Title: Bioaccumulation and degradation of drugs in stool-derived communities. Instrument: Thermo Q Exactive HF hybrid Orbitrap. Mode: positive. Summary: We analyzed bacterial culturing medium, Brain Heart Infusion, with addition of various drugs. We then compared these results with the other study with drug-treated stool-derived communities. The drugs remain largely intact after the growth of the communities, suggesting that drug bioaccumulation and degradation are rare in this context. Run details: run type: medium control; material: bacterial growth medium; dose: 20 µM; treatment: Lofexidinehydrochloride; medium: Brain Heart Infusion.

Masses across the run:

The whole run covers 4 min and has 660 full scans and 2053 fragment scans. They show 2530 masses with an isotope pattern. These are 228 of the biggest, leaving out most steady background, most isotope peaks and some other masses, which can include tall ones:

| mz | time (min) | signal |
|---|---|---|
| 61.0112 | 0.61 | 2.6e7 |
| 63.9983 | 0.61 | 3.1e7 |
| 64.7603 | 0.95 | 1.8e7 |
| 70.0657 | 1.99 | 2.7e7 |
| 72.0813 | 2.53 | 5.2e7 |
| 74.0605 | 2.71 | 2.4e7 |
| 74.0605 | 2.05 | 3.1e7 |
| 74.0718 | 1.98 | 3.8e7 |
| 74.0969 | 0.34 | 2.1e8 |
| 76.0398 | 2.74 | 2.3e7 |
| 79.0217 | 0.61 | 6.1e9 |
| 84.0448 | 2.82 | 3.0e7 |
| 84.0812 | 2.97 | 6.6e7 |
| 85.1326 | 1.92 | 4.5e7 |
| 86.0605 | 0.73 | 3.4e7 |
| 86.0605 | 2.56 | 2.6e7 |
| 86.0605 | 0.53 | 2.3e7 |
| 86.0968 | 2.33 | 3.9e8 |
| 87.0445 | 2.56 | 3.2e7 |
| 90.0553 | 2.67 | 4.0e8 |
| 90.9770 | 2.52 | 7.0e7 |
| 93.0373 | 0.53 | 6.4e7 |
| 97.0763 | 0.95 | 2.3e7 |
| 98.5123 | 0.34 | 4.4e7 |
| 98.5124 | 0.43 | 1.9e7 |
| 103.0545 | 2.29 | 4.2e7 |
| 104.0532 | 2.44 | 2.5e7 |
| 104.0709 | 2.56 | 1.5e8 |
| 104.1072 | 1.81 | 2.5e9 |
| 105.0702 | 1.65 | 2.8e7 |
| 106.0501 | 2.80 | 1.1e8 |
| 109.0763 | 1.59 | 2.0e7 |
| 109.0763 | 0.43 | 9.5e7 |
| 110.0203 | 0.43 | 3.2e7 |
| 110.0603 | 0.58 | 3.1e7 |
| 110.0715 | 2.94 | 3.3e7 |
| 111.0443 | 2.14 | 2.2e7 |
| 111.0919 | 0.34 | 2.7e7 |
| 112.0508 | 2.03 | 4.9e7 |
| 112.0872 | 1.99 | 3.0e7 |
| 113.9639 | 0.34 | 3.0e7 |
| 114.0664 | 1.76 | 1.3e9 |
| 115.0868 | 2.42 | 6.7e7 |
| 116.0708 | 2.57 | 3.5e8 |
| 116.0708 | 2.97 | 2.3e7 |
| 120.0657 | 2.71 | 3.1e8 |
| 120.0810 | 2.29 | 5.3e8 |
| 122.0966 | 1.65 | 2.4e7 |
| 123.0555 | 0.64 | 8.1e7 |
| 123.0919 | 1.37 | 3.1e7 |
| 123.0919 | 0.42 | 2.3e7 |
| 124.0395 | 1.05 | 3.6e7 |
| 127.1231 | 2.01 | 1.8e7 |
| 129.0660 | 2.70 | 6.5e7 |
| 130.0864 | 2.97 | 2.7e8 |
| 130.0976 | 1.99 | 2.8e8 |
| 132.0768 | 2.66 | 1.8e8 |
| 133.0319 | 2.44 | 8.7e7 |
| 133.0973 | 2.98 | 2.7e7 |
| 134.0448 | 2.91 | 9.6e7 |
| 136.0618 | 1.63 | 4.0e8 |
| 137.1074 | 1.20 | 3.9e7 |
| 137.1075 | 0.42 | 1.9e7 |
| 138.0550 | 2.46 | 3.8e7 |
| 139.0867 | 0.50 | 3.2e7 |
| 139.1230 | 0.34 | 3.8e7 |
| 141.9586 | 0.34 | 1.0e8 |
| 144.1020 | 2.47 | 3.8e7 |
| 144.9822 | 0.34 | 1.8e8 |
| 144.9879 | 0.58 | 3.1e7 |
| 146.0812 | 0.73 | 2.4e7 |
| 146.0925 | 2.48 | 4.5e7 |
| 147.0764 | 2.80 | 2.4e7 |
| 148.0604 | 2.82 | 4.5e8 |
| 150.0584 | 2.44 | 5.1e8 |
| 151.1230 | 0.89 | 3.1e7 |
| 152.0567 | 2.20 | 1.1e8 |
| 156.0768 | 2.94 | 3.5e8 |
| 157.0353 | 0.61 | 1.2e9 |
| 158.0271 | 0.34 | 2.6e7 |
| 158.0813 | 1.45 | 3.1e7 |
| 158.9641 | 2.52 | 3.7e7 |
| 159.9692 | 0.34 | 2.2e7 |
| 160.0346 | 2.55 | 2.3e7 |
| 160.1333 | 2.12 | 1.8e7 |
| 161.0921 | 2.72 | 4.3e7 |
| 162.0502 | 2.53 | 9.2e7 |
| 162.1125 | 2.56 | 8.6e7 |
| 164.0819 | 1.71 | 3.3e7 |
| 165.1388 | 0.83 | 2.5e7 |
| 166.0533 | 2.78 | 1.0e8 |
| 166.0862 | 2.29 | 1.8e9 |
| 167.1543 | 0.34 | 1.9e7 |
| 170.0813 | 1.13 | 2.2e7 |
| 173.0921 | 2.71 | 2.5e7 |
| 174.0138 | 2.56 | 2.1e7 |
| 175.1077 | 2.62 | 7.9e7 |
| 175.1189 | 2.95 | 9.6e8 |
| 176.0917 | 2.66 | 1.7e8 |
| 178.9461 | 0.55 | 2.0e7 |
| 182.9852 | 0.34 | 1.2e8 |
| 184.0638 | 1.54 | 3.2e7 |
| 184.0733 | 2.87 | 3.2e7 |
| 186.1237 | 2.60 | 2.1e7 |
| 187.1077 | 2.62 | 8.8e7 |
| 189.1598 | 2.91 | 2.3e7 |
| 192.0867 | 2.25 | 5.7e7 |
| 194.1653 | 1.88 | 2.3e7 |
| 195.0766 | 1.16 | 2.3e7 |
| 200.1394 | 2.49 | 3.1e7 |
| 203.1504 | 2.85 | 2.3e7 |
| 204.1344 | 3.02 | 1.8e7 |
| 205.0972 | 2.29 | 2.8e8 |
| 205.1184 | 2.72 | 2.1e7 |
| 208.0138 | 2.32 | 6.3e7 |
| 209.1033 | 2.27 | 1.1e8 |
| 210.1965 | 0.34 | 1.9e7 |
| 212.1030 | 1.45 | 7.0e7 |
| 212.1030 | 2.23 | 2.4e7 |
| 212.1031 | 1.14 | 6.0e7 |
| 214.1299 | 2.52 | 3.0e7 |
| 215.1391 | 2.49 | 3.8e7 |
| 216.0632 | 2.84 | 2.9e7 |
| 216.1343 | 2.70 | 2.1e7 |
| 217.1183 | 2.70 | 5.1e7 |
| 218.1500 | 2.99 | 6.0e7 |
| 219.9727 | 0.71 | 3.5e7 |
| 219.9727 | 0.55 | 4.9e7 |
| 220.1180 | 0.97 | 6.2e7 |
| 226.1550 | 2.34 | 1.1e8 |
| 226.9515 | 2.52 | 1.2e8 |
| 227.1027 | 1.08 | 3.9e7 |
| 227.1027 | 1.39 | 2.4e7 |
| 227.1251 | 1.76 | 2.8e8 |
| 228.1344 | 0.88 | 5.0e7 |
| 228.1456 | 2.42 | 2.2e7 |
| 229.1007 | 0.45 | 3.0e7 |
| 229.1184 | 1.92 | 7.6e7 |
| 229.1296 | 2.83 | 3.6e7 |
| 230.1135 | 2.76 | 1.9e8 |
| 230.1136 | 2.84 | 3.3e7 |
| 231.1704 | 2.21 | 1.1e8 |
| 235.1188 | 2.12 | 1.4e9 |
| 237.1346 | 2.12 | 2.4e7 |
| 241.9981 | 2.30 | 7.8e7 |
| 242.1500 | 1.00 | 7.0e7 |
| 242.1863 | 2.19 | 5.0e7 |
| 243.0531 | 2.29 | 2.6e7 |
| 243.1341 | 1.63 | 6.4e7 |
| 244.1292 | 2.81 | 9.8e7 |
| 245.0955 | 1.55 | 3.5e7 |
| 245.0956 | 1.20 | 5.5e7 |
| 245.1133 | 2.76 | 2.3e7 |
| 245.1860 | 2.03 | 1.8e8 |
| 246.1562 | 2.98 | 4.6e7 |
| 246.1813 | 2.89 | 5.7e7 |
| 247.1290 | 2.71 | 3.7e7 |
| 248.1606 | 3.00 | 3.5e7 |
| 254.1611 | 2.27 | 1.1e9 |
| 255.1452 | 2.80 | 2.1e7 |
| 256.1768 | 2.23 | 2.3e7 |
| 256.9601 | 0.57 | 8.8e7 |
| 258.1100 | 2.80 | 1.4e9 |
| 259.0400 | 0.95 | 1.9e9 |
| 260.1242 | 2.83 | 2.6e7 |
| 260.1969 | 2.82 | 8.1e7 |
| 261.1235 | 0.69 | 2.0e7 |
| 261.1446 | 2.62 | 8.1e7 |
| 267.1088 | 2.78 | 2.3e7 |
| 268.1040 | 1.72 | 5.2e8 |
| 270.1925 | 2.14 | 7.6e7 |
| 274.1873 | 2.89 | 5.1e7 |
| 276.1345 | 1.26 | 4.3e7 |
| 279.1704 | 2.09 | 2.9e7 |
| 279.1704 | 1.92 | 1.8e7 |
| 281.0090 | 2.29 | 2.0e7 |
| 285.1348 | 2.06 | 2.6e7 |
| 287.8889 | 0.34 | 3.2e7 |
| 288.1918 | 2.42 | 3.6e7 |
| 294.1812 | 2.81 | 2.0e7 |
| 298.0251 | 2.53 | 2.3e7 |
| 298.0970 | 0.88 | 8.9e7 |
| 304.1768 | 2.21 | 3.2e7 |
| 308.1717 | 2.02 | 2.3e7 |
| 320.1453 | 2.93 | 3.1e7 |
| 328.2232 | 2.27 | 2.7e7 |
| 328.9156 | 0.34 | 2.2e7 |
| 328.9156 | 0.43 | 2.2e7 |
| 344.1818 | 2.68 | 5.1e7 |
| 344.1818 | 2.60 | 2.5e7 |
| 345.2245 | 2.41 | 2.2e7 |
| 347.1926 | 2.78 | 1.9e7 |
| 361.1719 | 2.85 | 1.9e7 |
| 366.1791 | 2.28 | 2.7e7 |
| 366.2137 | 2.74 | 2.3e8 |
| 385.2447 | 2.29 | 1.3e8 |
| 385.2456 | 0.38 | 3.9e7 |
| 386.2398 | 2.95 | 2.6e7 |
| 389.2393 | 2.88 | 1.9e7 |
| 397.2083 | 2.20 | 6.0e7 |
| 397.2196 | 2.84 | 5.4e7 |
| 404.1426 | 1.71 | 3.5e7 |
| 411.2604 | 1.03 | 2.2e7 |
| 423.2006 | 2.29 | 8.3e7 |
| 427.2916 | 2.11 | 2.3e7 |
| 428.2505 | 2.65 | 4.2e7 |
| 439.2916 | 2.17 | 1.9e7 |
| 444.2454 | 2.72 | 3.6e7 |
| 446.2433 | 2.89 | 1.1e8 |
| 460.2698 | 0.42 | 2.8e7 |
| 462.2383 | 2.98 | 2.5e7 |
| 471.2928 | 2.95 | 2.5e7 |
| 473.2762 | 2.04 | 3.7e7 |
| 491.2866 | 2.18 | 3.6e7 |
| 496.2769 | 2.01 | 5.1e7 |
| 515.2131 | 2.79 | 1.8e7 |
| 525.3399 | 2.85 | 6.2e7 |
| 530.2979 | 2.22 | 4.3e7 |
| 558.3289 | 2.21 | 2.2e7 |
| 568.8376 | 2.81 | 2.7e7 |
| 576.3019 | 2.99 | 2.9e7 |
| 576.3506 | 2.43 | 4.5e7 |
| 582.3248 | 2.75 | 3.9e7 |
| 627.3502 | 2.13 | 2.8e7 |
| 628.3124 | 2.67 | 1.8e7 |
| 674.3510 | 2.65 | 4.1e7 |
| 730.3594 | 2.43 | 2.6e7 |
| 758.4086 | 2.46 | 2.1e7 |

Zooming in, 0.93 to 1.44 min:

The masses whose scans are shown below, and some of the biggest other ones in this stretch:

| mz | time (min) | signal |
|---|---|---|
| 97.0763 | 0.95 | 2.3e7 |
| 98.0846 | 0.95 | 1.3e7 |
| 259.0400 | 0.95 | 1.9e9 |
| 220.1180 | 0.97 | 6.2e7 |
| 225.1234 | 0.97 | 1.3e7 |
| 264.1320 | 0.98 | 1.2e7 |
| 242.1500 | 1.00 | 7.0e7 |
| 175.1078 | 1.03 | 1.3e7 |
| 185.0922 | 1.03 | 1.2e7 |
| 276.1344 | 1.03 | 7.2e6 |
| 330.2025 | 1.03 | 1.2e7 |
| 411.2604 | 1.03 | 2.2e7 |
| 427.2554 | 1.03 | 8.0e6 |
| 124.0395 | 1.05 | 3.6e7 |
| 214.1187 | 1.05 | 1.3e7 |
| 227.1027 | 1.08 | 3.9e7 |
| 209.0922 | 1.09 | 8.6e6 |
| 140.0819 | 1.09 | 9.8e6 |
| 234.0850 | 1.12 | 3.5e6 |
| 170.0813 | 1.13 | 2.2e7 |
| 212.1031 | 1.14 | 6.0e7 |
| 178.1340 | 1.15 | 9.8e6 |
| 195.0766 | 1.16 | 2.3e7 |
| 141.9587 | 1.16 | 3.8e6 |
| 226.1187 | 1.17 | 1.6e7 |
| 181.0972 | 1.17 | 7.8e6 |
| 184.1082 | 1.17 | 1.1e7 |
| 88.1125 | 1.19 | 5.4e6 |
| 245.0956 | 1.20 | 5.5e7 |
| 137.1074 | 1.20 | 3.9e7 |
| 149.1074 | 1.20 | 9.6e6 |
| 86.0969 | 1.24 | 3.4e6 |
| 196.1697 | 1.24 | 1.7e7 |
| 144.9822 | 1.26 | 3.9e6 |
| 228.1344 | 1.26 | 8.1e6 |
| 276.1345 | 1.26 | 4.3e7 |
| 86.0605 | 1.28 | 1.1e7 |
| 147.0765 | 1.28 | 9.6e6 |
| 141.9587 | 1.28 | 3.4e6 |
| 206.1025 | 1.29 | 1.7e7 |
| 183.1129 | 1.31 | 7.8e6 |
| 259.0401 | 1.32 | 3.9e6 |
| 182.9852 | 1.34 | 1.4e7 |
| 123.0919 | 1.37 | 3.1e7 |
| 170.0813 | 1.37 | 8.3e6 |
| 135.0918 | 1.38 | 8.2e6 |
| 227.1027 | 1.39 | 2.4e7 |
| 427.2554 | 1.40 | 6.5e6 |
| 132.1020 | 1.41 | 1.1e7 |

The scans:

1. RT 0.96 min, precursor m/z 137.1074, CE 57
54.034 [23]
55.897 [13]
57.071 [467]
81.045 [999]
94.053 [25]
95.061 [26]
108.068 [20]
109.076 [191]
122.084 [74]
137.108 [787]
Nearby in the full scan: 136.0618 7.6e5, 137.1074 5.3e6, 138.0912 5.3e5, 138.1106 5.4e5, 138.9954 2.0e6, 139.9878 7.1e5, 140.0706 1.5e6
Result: Composition C8H13N2+; not identified further.
Peaks:
  57.071 = C4H9+ (loss of C4H4N2)
  81.045 = C4H5N2+ (loss of C4H8)
  109.076 = C6H9N2+ (loss of C2H4)
  137.108 = C8H13N2+ (precursor)

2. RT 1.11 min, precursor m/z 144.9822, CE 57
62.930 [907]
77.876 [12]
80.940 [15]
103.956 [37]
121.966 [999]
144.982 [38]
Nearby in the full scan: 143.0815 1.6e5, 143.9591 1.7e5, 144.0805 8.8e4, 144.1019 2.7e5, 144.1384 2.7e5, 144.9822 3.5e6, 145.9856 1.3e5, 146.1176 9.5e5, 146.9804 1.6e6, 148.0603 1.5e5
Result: Likely inorganic or metal-containing ion.

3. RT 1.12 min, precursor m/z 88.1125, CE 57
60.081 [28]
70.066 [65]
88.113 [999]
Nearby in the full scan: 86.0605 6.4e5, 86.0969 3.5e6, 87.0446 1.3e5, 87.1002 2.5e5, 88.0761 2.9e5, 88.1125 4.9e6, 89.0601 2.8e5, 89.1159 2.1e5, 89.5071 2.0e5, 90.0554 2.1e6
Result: C5H14N+; most likely C5H13N as [M+H]+. No structure assigned.

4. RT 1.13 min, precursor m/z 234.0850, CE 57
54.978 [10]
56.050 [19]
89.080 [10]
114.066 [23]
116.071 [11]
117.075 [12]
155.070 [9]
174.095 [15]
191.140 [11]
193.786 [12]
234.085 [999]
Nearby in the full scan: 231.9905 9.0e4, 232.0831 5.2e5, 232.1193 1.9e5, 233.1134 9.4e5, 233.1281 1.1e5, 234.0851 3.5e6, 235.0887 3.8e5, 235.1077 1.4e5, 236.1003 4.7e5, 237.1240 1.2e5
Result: Ion formula probably C9H13N3NaO3+. This ion alone may not settle the call.
Peaks:
  54.978 = NaO2+ (loss of C9H13N3O)
  56.050 = C3H6N+ (loss of C6H7N2NaO3)
  114.066 = C4H8N3O+ (loss of C5H5NaO2)
  116.071 = C5H10NO2+ (loss of C4H3N2NaO)
  155.070 = C8H11O3+ (loss of CH2N3Na)
  234.085 = C9H13N3NaO3+ (precursor)

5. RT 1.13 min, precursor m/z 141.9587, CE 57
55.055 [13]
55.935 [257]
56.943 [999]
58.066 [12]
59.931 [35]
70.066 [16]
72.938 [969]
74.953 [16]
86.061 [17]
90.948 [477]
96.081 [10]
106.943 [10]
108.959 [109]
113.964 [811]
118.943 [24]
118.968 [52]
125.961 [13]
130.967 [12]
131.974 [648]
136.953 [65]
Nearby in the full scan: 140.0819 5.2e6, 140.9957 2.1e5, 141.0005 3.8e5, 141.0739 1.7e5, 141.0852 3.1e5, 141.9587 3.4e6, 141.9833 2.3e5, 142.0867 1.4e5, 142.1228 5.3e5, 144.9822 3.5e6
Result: Likely inorganic or metal-containing ion.

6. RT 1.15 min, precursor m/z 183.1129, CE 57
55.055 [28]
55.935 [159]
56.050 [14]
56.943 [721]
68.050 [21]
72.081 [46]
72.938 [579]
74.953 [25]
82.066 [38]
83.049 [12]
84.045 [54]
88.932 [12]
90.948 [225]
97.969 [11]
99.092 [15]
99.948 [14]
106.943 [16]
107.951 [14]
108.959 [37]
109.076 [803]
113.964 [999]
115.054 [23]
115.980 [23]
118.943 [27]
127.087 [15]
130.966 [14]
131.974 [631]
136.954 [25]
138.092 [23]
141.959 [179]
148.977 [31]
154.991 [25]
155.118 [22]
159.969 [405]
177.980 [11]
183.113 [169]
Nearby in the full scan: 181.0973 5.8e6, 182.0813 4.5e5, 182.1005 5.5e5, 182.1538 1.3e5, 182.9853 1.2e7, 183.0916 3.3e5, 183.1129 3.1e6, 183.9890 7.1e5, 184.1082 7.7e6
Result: Likely inorganic or metal-containing ion. The spectrum may be mixed.

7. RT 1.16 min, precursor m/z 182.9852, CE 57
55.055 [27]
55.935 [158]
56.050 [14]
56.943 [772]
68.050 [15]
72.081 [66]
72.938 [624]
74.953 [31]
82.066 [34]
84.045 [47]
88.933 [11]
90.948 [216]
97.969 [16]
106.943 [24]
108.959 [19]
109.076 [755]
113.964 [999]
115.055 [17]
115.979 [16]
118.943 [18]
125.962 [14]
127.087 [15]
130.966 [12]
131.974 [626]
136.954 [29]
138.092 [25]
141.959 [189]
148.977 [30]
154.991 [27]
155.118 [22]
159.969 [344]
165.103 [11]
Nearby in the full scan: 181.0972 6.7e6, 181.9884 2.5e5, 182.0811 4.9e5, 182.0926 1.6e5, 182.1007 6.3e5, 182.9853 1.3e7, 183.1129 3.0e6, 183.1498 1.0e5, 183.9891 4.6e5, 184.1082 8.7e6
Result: Likely inorganic or metal-containing ion.

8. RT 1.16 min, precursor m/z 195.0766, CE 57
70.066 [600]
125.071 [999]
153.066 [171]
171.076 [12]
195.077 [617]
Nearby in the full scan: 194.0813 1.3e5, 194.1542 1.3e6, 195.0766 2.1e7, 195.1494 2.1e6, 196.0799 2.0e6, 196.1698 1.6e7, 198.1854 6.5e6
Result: Tentatively O=C(O)CC1NC(=O)C2CCCN2C1=O or a related isomer (C9H12N2O4, [M+H-H2O]+).
Peaks:
  70.066 = C4H8N+ (loss of C5H3NO3)
  125.071 = C6H9N2O+ (loss of C3H2O2)
  153.066 = C7H9N2O2+ (loss of C2H2O)
  195.077 = C9H11N2O3+ (precursor)

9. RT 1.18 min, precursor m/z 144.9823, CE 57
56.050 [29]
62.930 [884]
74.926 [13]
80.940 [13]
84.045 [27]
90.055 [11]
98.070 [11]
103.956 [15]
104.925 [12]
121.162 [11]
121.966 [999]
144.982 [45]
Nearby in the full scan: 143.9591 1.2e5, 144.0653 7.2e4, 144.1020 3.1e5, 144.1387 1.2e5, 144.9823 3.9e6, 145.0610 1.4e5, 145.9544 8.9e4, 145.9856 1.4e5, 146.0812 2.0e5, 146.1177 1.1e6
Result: Likely inorganic or metal-containing ion.

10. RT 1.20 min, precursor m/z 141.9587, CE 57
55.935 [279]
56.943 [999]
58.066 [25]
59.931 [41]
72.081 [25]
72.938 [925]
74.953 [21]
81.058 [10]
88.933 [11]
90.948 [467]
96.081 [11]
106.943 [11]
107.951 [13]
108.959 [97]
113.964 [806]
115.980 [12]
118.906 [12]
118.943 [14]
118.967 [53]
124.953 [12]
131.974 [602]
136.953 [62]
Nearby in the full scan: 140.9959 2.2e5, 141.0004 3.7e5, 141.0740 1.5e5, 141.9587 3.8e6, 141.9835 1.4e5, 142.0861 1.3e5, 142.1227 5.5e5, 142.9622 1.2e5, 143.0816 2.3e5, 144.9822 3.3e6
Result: Likely inorganic or metal-containing ion.

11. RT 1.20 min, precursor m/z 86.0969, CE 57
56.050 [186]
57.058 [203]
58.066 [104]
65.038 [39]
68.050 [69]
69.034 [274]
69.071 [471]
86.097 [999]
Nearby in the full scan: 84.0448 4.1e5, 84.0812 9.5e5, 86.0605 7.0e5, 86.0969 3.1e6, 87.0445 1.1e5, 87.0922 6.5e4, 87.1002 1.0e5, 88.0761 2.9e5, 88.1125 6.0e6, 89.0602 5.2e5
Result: C5H12N+; most likely C5H11N as [M+H]+. No structure assigned.
Peaks:
  56.050 = C3H6N+ (loss of C2H6)
  58.066 = C3H8N+ (loss of C2H4)
  69.071 = C5H9+ (loss of NH3)
  86.097 = C5H12N+ (precursor)
Possible structures for C5H11N [M+H]+ (probability):
  pentan-2-imine, CCCC(C)=N: 0.15
  Piperidine, C1CCNCC1: 0.10
  something else: 0.75

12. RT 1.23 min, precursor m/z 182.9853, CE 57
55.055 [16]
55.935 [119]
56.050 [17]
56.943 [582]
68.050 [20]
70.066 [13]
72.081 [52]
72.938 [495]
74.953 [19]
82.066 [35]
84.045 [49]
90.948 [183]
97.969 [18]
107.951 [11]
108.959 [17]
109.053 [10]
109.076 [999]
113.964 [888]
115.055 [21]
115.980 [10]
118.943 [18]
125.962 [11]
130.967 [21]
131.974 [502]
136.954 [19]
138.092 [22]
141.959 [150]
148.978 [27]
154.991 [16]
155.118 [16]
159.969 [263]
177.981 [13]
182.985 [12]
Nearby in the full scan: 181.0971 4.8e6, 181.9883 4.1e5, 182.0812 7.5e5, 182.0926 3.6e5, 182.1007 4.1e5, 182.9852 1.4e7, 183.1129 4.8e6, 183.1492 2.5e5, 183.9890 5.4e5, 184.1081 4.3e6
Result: Likely inorganic or metal-containing ion.

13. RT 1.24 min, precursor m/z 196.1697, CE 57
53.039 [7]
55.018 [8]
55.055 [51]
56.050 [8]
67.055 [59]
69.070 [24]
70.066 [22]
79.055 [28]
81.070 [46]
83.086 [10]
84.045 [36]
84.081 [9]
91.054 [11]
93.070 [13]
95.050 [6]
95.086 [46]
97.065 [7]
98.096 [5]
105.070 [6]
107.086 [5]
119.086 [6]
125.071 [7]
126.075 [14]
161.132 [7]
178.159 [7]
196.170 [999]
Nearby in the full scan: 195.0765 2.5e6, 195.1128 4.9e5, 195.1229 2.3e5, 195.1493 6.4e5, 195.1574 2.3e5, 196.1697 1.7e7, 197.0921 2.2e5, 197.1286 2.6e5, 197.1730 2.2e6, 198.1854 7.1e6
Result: C12H22NO+; most likely C12H21NO as [M+H]+. No structure assigned.
Peaks:
  53.039 = C4H5+ (loss of C8H17NO)
  55.018 = C3H3O+ (loss of C9H19N)
  55.055 = C4H7+ (loss of C8H15NO)
  56.050 = C3H6N+ (loss of C9H16O)
  67.055 = C5H7+ (loss of C7H15NO)
  69.070 = C5H9+ (loss of C7H13NO)
  70.066 = C4H8N+ (loss of C8H14O)
  79.055 = C6H7+ (loss of C6H15NO)
  81.070 = C6H9+ (loss of C6H13NO)
  83.086 = C6H11+ (loss of C6H11NO)
  84.045 = C4H6NO+ (loss of C8H16)
  84.081 = C5H10N+ (loss of C7H12O)
  91.054 = C7H7+
  93.070 = C7H9+ (loss of C5H13NO)
  95.050 = C6H7O+ (loss of C6H15N)
  95.086 = C7H11+ (loss of C5H11NO)
  97.065 = C6H9O+ (loss of C6H13N)
  98.096 = C6H12N+ (loss of C6H10O)
  105.070 = C8H9+
  107.086 = C8H11+ (loss of C4H11NO)
  119.086 = C9H11+
  161.132 = C12H17+ (loss of H2O + NH3)
  178.159 = C12H20N+ (loss of H2O)
  196.170 = C12H22NO+ (precursor)
Possible structures for C12H21NO [M+H]+ (probability):
  5-[(E)-oct-1-enyl]pyrrolidin-2-one, CCCCCCC=CC1CCC(=O)N1: 0.16
  something else: 0.84

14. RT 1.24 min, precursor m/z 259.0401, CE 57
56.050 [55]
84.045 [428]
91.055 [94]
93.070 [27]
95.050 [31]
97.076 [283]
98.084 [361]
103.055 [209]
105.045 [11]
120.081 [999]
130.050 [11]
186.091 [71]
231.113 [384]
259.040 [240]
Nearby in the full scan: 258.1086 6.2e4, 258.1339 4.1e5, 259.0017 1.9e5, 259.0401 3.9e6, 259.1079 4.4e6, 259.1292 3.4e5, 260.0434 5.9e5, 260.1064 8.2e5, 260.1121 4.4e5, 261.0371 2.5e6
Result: [M+H]+ of C11H12Cl2N2O, probably Lofexidine, CC(Oc1c(Cl)cccc1Cl)C1=NCCN1. Class: Benzene and substituted derivatives. The spectrum may be mixed.
Peaks:
  56.050 = C3H6N+
  84.045 = C4H6NO+ (loss of C7H7Cl2N)
  91.055 = C7H7+ (loss of C4H6Cl2N2O)
  97.076 = C5H9N2+ (*C(C)C1=NCCN1)
  103.055 = C8H7+ (loss of C3H6Cl2N2O)
  120.081 = C8H10N+ (loss of C3H3Cl2NO)
  259.040 = C11H13Cl2N2O+ (precursor)
Possible structures for C11H12Cl2N2O [M+H]+ (probability):
  Lofexidine, CC(Oc1c(Cl)cccc1Cl)C1=NCCN1: 0.71
  something else: 0.29

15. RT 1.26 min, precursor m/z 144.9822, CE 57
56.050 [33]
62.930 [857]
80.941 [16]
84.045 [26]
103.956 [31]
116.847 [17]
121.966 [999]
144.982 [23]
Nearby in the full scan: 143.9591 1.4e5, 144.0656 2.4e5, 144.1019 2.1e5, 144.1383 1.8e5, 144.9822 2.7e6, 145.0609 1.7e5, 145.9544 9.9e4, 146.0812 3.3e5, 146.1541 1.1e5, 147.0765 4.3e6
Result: Likely inorganic or metal-containing ion.

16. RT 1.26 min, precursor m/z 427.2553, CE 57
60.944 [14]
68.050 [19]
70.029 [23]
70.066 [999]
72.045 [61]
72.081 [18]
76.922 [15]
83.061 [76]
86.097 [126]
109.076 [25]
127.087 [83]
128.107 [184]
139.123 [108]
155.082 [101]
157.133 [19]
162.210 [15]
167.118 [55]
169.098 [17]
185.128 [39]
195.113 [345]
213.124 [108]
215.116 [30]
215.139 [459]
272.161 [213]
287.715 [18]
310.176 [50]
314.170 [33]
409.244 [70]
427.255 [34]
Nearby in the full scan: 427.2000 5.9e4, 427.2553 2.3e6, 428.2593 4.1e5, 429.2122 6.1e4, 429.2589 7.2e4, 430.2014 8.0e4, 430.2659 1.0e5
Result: C20H35N4O6+; most likely C20H34N4O6 as [M+H]+. No structure assigned. Class: Polypeptides.
Peaks:
  70.066 = C4H8N+
  72.045 = C3H6NO+
  83.061 = C4H7N2+
  86.097 = C5H12N+
  127.087 = C6H11N2O+
  128.107 = C7H14NO+
  139.123 = C8H15N2+
  155.082 = C7H11N2O2+
  167.118 = C9H15N2O+
  195.113 = C10H15N2O2+
  213.124 = C10H17N2O3+
  215.139 = C10H19N2O3+
  272.161 = C12H22N3O4+ (loss of C8H13NO2)
  427.255 = C20H35N4O6+ (precursor)
Possible structures for C20H34N4O6 [M+H]+ (probability):
  CC(=O)NC(CC(C)C)C(=O)NCC(=O)N1CCCC1C(=O)NC(C(=O)O)C(C)C (in silico): 0.12
  something else: 0.88

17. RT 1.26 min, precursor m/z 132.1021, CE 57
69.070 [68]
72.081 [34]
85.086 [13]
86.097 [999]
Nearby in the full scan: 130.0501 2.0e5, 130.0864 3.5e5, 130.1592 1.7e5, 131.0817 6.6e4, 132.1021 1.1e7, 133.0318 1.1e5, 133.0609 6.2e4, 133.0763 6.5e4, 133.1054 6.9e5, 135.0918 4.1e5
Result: Tentatively Leucine, CC(C)CC(N)C(=O)O or a related isomer (C6H13NO2, [M+H]+). Class: Carboxylic acids and derivatives.
Peaks:
  69.070 = C5H9+ (loss of CH5NO2)
  86.097 = C5H12N+ (loss of CH2O2)
Possible structures for C6H13NO2 [M+H]+ (probability):
  Leucine, CC(C)CC(N)C(=O)O: 0.27
  Isoleucine, CCC(C)C(N)C(=O)O: 0.09
  something else: 0.64

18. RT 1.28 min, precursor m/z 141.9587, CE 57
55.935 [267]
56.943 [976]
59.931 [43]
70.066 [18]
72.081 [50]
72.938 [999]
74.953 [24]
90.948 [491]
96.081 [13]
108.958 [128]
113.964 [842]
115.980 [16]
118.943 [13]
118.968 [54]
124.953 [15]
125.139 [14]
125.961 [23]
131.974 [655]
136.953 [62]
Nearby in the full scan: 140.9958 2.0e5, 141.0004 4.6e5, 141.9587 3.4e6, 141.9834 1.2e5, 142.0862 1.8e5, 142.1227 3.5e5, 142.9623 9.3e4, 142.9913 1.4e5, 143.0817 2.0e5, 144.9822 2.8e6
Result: Likely inorganic or metal-containing ion.

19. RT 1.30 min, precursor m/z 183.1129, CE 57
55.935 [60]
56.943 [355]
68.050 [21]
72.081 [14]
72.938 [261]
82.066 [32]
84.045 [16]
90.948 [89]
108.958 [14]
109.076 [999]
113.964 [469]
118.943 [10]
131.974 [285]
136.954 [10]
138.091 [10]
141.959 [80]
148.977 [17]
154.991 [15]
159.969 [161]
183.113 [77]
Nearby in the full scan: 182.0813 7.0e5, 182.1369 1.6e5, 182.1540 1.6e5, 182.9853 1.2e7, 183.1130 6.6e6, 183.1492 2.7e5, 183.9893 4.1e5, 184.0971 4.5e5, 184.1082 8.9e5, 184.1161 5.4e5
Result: Likely inorganic or metal-containing ion. This scan alone may not settle the call. The spectrum may be mixed.

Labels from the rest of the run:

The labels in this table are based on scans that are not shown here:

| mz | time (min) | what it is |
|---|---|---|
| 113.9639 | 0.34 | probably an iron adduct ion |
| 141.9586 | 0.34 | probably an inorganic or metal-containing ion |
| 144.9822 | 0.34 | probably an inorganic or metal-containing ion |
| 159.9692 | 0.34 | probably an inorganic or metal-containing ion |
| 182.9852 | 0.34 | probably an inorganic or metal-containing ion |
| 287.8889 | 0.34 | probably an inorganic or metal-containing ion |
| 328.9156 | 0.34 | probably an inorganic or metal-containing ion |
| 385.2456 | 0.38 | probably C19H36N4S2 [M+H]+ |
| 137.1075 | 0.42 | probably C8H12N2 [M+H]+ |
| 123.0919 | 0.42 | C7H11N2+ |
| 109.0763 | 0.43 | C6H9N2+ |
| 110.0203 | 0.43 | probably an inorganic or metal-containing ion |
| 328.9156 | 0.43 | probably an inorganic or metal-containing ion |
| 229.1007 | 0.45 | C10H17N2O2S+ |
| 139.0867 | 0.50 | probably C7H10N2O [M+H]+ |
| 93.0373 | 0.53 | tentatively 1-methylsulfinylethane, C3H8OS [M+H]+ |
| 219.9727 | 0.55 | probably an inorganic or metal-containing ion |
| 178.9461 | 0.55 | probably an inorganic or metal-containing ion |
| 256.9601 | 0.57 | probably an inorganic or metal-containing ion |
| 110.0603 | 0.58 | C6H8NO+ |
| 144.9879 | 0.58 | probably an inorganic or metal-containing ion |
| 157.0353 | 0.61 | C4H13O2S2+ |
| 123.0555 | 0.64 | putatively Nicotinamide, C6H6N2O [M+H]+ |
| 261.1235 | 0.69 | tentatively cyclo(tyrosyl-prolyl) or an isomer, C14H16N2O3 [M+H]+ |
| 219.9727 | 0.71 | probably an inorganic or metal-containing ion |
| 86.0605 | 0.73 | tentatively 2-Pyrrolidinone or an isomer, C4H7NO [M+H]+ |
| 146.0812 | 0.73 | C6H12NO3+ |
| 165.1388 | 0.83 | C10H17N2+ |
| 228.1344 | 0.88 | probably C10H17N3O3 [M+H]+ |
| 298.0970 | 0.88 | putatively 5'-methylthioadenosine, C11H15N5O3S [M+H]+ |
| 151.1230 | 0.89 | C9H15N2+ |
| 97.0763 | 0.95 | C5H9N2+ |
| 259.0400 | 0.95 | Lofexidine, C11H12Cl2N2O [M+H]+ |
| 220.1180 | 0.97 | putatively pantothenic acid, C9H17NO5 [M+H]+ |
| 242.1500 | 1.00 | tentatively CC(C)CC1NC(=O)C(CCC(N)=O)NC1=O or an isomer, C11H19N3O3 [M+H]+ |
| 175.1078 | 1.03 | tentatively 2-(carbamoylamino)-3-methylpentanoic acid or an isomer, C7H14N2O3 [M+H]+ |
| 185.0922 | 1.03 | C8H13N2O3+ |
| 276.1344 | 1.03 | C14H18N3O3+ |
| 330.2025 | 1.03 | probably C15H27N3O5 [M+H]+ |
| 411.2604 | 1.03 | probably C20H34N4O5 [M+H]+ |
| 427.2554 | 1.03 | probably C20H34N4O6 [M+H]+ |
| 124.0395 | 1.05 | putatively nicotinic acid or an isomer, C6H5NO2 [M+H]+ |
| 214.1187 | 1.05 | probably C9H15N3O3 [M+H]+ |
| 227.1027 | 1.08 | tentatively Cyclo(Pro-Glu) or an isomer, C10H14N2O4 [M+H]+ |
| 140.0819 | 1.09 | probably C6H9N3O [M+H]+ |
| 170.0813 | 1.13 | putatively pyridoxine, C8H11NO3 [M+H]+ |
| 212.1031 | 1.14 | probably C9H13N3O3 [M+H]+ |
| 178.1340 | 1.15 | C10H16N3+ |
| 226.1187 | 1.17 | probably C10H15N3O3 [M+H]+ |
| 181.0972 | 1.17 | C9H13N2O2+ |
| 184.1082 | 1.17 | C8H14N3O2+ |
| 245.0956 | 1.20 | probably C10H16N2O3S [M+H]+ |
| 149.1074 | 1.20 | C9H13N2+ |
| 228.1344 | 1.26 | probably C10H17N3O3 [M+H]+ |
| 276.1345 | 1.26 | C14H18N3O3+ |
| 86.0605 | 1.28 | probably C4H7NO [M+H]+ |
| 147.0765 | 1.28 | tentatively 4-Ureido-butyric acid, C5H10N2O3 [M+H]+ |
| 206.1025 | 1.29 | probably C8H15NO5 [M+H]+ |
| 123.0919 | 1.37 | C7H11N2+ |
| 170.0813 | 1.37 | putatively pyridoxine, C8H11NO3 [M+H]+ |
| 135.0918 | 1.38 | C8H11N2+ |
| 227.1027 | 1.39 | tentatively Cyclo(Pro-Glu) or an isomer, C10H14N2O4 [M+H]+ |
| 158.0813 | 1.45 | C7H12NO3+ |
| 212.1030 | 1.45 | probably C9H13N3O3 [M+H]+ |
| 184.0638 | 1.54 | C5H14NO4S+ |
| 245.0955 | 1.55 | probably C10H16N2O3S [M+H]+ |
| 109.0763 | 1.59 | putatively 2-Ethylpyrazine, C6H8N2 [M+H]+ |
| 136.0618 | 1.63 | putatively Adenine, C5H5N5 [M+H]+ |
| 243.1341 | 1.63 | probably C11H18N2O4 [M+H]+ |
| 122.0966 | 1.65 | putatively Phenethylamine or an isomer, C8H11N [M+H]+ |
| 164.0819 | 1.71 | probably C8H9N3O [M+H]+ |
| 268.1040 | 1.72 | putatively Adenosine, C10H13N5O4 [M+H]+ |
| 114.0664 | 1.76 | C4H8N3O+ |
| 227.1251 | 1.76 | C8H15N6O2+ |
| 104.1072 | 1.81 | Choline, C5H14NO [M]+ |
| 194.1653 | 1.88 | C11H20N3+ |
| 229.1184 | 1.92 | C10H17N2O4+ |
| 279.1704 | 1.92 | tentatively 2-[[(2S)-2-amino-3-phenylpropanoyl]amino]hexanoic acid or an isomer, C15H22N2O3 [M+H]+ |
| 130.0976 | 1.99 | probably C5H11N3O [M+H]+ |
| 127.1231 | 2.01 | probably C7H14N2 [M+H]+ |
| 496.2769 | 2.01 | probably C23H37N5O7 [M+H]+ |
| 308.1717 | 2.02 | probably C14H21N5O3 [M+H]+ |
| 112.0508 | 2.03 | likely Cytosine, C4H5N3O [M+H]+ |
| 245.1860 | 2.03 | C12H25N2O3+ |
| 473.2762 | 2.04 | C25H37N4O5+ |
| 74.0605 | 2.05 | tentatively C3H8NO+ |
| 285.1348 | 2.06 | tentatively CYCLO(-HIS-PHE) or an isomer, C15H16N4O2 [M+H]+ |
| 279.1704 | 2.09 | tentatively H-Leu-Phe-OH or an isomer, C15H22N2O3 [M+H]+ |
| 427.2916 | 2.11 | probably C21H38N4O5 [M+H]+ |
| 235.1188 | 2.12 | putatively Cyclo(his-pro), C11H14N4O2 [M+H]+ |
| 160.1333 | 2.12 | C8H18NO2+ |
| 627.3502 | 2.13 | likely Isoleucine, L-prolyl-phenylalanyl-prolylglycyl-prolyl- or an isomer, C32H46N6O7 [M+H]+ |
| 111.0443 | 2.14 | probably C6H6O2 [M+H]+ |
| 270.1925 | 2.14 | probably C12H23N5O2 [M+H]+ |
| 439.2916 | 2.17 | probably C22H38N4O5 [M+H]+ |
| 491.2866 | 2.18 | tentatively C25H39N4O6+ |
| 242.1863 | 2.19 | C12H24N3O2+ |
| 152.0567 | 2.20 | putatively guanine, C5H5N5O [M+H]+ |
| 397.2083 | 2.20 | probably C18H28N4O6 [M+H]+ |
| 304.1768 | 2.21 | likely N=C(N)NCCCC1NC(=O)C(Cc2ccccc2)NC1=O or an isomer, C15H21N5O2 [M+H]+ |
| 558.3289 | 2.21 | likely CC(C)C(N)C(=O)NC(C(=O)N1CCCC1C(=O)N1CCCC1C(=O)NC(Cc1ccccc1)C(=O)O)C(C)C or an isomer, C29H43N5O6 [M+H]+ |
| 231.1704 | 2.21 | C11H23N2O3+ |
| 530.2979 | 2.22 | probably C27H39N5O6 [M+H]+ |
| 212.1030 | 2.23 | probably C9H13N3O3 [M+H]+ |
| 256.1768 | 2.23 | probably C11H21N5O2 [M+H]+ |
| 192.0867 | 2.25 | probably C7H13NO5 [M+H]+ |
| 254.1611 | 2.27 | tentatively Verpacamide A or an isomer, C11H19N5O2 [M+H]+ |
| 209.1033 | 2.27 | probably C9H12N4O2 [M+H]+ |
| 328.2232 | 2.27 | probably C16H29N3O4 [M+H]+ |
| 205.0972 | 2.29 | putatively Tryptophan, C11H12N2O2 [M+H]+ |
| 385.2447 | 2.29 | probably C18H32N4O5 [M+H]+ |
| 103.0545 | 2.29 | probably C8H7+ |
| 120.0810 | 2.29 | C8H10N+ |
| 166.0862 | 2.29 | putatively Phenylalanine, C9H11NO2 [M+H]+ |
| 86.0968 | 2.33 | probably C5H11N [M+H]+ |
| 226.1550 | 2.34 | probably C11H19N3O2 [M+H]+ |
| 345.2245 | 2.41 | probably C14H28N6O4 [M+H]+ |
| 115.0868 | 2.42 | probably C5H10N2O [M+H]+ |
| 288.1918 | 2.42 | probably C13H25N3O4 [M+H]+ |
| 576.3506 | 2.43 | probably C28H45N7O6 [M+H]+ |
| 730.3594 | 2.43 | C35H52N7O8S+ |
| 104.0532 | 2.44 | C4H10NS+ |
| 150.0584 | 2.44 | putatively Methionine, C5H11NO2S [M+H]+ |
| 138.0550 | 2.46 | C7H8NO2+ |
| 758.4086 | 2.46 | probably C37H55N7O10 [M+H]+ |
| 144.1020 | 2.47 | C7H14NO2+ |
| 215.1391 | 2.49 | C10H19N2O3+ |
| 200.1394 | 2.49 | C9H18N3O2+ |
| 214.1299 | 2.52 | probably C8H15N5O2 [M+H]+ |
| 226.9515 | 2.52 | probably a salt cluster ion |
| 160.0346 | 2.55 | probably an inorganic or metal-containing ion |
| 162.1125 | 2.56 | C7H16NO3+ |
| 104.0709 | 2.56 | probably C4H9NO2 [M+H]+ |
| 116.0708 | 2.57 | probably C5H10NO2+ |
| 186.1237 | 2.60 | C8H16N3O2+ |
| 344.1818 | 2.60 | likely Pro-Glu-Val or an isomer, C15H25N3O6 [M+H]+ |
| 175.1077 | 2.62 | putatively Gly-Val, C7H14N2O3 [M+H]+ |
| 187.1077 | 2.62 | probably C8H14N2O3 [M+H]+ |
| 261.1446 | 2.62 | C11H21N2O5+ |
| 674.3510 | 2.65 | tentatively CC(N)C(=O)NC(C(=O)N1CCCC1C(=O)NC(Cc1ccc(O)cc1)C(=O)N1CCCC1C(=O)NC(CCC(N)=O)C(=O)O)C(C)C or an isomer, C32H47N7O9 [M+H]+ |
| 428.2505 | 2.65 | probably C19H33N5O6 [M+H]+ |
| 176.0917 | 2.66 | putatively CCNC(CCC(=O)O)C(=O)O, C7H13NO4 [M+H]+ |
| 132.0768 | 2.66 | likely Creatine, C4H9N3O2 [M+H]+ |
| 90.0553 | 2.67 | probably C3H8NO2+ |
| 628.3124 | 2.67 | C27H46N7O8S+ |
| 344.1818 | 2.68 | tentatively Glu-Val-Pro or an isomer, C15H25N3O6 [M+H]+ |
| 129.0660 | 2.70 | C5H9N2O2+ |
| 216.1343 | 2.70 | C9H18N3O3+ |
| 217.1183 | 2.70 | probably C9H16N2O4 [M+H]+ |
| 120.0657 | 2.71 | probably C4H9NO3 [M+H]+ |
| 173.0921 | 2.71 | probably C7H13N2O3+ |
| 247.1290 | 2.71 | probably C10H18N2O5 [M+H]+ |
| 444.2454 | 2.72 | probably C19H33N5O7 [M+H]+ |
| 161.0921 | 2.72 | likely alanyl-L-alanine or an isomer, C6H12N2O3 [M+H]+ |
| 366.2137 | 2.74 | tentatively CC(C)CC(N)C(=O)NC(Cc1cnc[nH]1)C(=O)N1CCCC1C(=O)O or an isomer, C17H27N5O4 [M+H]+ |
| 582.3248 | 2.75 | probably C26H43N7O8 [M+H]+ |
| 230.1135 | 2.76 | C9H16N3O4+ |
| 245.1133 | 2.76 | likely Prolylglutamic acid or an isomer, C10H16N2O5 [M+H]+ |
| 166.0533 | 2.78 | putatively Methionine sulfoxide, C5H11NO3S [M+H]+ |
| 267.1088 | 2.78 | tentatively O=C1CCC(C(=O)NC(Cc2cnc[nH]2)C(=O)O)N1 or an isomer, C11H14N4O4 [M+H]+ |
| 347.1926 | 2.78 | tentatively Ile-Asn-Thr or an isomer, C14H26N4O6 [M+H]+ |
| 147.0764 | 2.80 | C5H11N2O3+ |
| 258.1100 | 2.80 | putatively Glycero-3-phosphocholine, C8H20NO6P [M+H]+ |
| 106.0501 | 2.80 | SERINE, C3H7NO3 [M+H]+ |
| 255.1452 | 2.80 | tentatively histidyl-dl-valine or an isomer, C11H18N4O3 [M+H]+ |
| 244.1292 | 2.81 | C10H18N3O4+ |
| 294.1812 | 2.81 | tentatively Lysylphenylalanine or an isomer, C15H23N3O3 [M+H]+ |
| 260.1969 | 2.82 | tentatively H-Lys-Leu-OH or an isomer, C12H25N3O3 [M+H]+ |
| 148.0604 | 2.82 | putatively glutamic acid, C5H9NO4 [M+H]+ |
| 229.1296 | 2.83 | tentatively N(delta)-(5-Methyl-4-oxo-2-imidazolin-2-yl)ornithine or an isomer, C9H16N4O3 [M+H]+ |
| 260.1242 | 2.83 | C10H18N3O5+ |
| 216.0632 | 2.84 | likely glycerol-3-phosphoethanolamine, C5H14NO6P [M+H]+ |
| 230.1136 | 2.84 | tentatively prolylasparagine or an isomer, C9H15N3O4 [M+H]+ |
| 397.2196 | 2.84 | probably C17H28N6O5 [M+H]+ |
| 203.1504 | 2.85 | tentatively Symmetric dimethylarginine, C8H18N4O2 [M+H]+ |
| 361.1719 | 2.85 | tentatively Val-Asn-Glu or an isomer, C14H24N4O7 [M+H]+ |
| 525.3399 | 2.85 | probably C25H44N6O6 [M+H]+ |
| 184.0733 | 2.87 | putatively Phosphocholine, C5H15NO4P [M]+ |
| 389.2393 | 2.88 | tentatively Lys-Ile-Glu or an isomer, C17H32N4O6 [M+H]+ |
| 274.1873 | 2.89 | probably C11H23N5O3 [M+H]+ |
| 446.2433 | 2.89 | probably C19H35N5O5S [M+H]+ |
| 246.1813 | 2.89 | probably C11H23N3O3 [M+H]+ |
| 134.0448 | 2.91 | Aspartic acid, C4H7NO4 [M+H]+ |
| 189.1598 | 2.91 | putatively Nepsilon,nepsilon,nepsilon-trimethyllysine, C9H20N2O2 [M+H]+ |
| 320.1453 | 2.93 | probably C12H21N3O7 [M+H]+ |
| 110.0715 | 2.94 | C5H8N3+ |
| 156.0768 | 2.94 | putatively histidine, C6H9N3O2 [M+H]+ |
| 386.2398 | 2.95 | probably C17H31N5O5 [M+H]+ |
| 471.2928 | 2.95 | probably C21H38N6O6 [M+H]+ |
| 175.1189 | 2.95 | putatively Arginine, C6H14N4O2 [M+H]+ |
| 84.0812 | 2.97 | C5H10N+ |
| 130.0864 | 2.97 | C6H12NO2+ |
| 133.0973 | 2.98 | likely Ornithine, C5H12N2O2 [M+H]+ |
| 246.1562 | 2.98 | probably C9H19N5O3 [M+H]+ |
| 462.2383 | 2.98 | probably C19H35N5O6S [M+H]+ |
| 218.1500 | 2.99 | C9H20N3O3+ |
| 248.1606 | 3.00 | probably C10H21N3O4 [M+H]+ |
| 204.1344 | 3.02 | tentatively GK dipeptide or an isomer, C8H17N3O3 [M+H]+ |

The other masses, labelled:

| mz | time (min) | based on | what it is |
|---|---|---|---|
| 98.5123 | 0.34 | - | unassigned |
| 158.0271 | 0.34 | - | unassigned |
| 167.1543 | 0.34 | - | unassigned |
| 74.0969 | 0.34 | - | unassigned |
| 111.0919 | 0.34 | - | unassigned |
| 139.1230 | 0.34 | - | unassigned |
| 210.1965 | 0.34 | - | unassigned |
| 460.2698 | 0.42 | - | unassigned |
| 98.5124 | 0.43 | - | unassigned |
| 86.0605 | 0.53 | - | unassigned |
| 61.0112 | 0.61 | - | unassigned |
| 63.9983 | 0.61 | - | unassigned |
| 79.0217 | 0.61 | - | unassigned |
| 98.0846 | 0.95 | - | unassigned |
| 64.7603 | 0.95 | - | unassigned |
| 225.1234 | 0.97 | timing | probably [M+H-NH3]+ of the molecule that gives 242.1500 (tentatively CC(C)CC1NC(=O)C(CCC(N)=O)NC1=O or an isomer) |
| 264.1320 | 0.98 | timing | probably [M+Na]+ of the molecule that gives 242.1500 (tentatively CC(C)CC1NC(=O)C(CCC(N)=O)NC1=O or an isomer) |
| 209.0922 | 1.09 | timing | probably [M+H-H2O]+ of the molecule that gives 227.1027 (tentatively Cyclo(Pro-Glu) or an isomer) |
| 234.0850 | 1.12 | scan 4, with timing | probably [M+Na]+ of the molecule that gives 212.1031 (C9H13N3O3) |
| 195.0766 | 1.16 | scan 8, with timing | tentatively O=C(O)CC1NC(=O)C2CCCN2C1=O or an isomer, C9H12N2O4 [M+H-H2O]+, though it may just be [M+H-NH3]+ of the molecule that gives 212.1031 (C9H13N3O3) |
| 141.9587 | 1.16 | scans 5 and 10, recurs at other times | probably an inorganic or metal-containing ion (perhaps background, or a peak's tail) |
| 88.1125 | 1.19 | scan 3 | probably C5H13N [M+H]+ |
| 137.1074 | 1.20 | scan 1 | C8H13N2+ |
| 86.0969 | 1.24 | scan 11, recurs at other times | probably C5H11N [M+H]+ (perhaps background, or a peak's tail) |
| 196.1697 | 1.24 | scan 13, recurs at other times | probably C12H21NO [M+H]+ (perhaps background, or a peak's tail) |
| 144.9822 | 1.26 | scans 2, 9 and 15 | probably an inorganic or metal-containing ion |
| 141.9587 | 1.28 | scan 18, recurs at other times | probably an inorganic or metal-containing ion (perhaps background, or a peak's tail) |
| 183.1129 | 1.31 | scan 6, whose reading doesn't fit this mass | unassigned |
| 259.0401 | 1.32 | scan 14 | likely Lofexidine, C11H12Cl2N2O [M+H]+ (the spectrum may be mixed) |
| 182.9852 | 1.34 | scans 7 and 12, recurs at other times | probably an inorganic or metal-containing ion (perhaps background, or a peak's tail) |
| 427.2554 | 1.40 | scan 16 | probably C20H34N4O6 [M+H]+ |
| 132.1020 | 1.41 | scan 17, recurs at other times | tentatively Leucine or an isomer, C6H13NO2 [M+H]+ (perhaps background, or a peak's tail) |
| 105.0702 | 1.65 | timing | probably [M+H-NH3]+ of the molecule that gives 122.0966 (putatively Phenethylamine or an isomer) |
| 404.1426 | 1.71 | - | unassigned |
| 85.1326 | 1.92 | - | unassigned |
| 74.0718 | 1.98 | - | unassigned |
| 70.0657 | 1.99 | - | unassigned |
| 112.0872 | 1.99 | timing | probably [M+H-H2O]+ of the molecule that gives 130.0976 (C5H11N3O) |
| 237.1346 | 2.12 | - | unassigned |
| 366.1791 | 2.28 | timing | probably [M+K]+ of the molecule that gives 328.2232 (C16H29N3O4) |
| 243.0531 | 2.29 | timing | probably [M+K]+ of the molecule that gives 205.0972 (putatively Tryptophan) |
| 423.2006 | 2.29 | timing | probably [M+K]+ of the molecule that gives 385.2447 (C18H32N4O5) |
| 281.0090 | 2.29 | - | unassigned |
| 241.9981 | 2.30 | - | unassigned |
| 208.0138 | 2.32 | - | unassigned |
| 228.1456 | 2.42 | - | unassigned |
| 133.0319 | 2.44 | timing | probably [M+H-NH3]+ of the molecule that gives 150.0584 (putatively Methionine) |
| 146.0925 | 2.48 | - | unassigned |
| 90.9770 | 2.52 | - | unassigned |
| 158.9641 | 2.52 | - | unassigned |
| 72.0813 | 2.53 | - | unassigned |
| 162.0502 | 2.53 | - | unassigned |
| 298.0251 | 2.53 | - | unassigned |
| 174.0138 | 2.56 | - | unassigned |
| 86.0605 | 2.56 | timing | probably [M+H-H2O]+ of the molecule that gives 104.0709 (C4H9NO2) |
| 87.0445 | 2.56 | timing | probably [M+H-NH3]+ of the molecule that gives 104.0709 (C4H9NO2) |
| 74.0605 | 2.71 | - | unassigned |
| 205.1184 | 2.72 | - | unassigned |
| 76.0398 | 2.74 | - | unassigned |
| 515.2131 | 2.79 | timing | probably [2M+H]+ of the molecule that gives 258.1100 (putatively Glycero-3-phosphocholine) |
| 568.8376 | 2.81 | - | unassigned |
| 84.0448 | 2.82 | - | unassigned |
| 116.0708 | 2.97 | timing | probably [M+H-NH3]+ of the molecule that gives 133.0973 (likely Ornithine) |
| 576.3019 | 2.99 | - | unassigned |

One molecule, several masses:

- At 1.00 min, 3 masses probably come from one molecule, tentatively CC(C)CC1NC(=O)C(CCC(N)=O)NC1=O or an isomer (C11H19N3O3): 242.1500 [M+H]+, 264.1320 [M+Na]+ and 225.1234 [M+H-NH3]+.
- At 1.08 min, 2 masses probably come from one molecule, tentatively Cyclo(Pro-Glu) or an isomer (C10H14N2O4): 227.1027 [M+H]+ and 209.0922 [M+H-H2O]+.
- At 1.14 min, 2 masses probably come from one molecule, C9H13N3O3: 212.1031 [M+H]+ and 234.0850 [M+Na]+.
- At 1.65 min, 2 masses probably come from one molecule, putatively Phenethylamine or an isomer (C8H11N): 122.0966 [M+H]+ and 105.0702 [M+H-NH3]+.
- At 1.99 min, 2 masses probably come from one molecule, C5H11N3O: 130.0976 [M+H]+ and 112.0872 [M+H-H2O]+.
- At 2.27 min, 2 masses probably come from one molecule, C16H29N3O4: 328.2232 [M+H]+ and 366.1791 [M+K]+.
- At 2.29 min, 2 masses probably come from one molecule, putatively Tryptophan (C11H12N2O2): 205.0972 [M+H]+ and 243.0531 [M+K]+.
- At 2.29 min, 2 masses probably come from one molecule, C18H32N4O5: 385.2447 [M+H]+ and 423.2006 [M+K]+.
- At 2.44 min, 2 masses probably come from one molecule, putatively Methionine (C5H11NO2S): 150.0584 [M+H]+ and 133.0319 [M+H-NH3]+.
- At 2.56 min, 3 masses probably come from one molecule, C4H9NO2: 104.0709 [M+H]+, 86.0605 [M+H-H2O]+ and 87.0445 [M+H-NH3]+.
- At 2.80 min, 2 masses probably come from one molecule, putatively Glycero-3-phosphocholine (C8H20NO6P): 258.1100 [M+H]+ and 515.2131 [2M+H]+.
- At 2.98 min, 2 masses probably come from one molecule, likely Ornithine (C5H12N2O2): 133.0973 [M+H]+ and 116.0708 [M+H-NH3]+.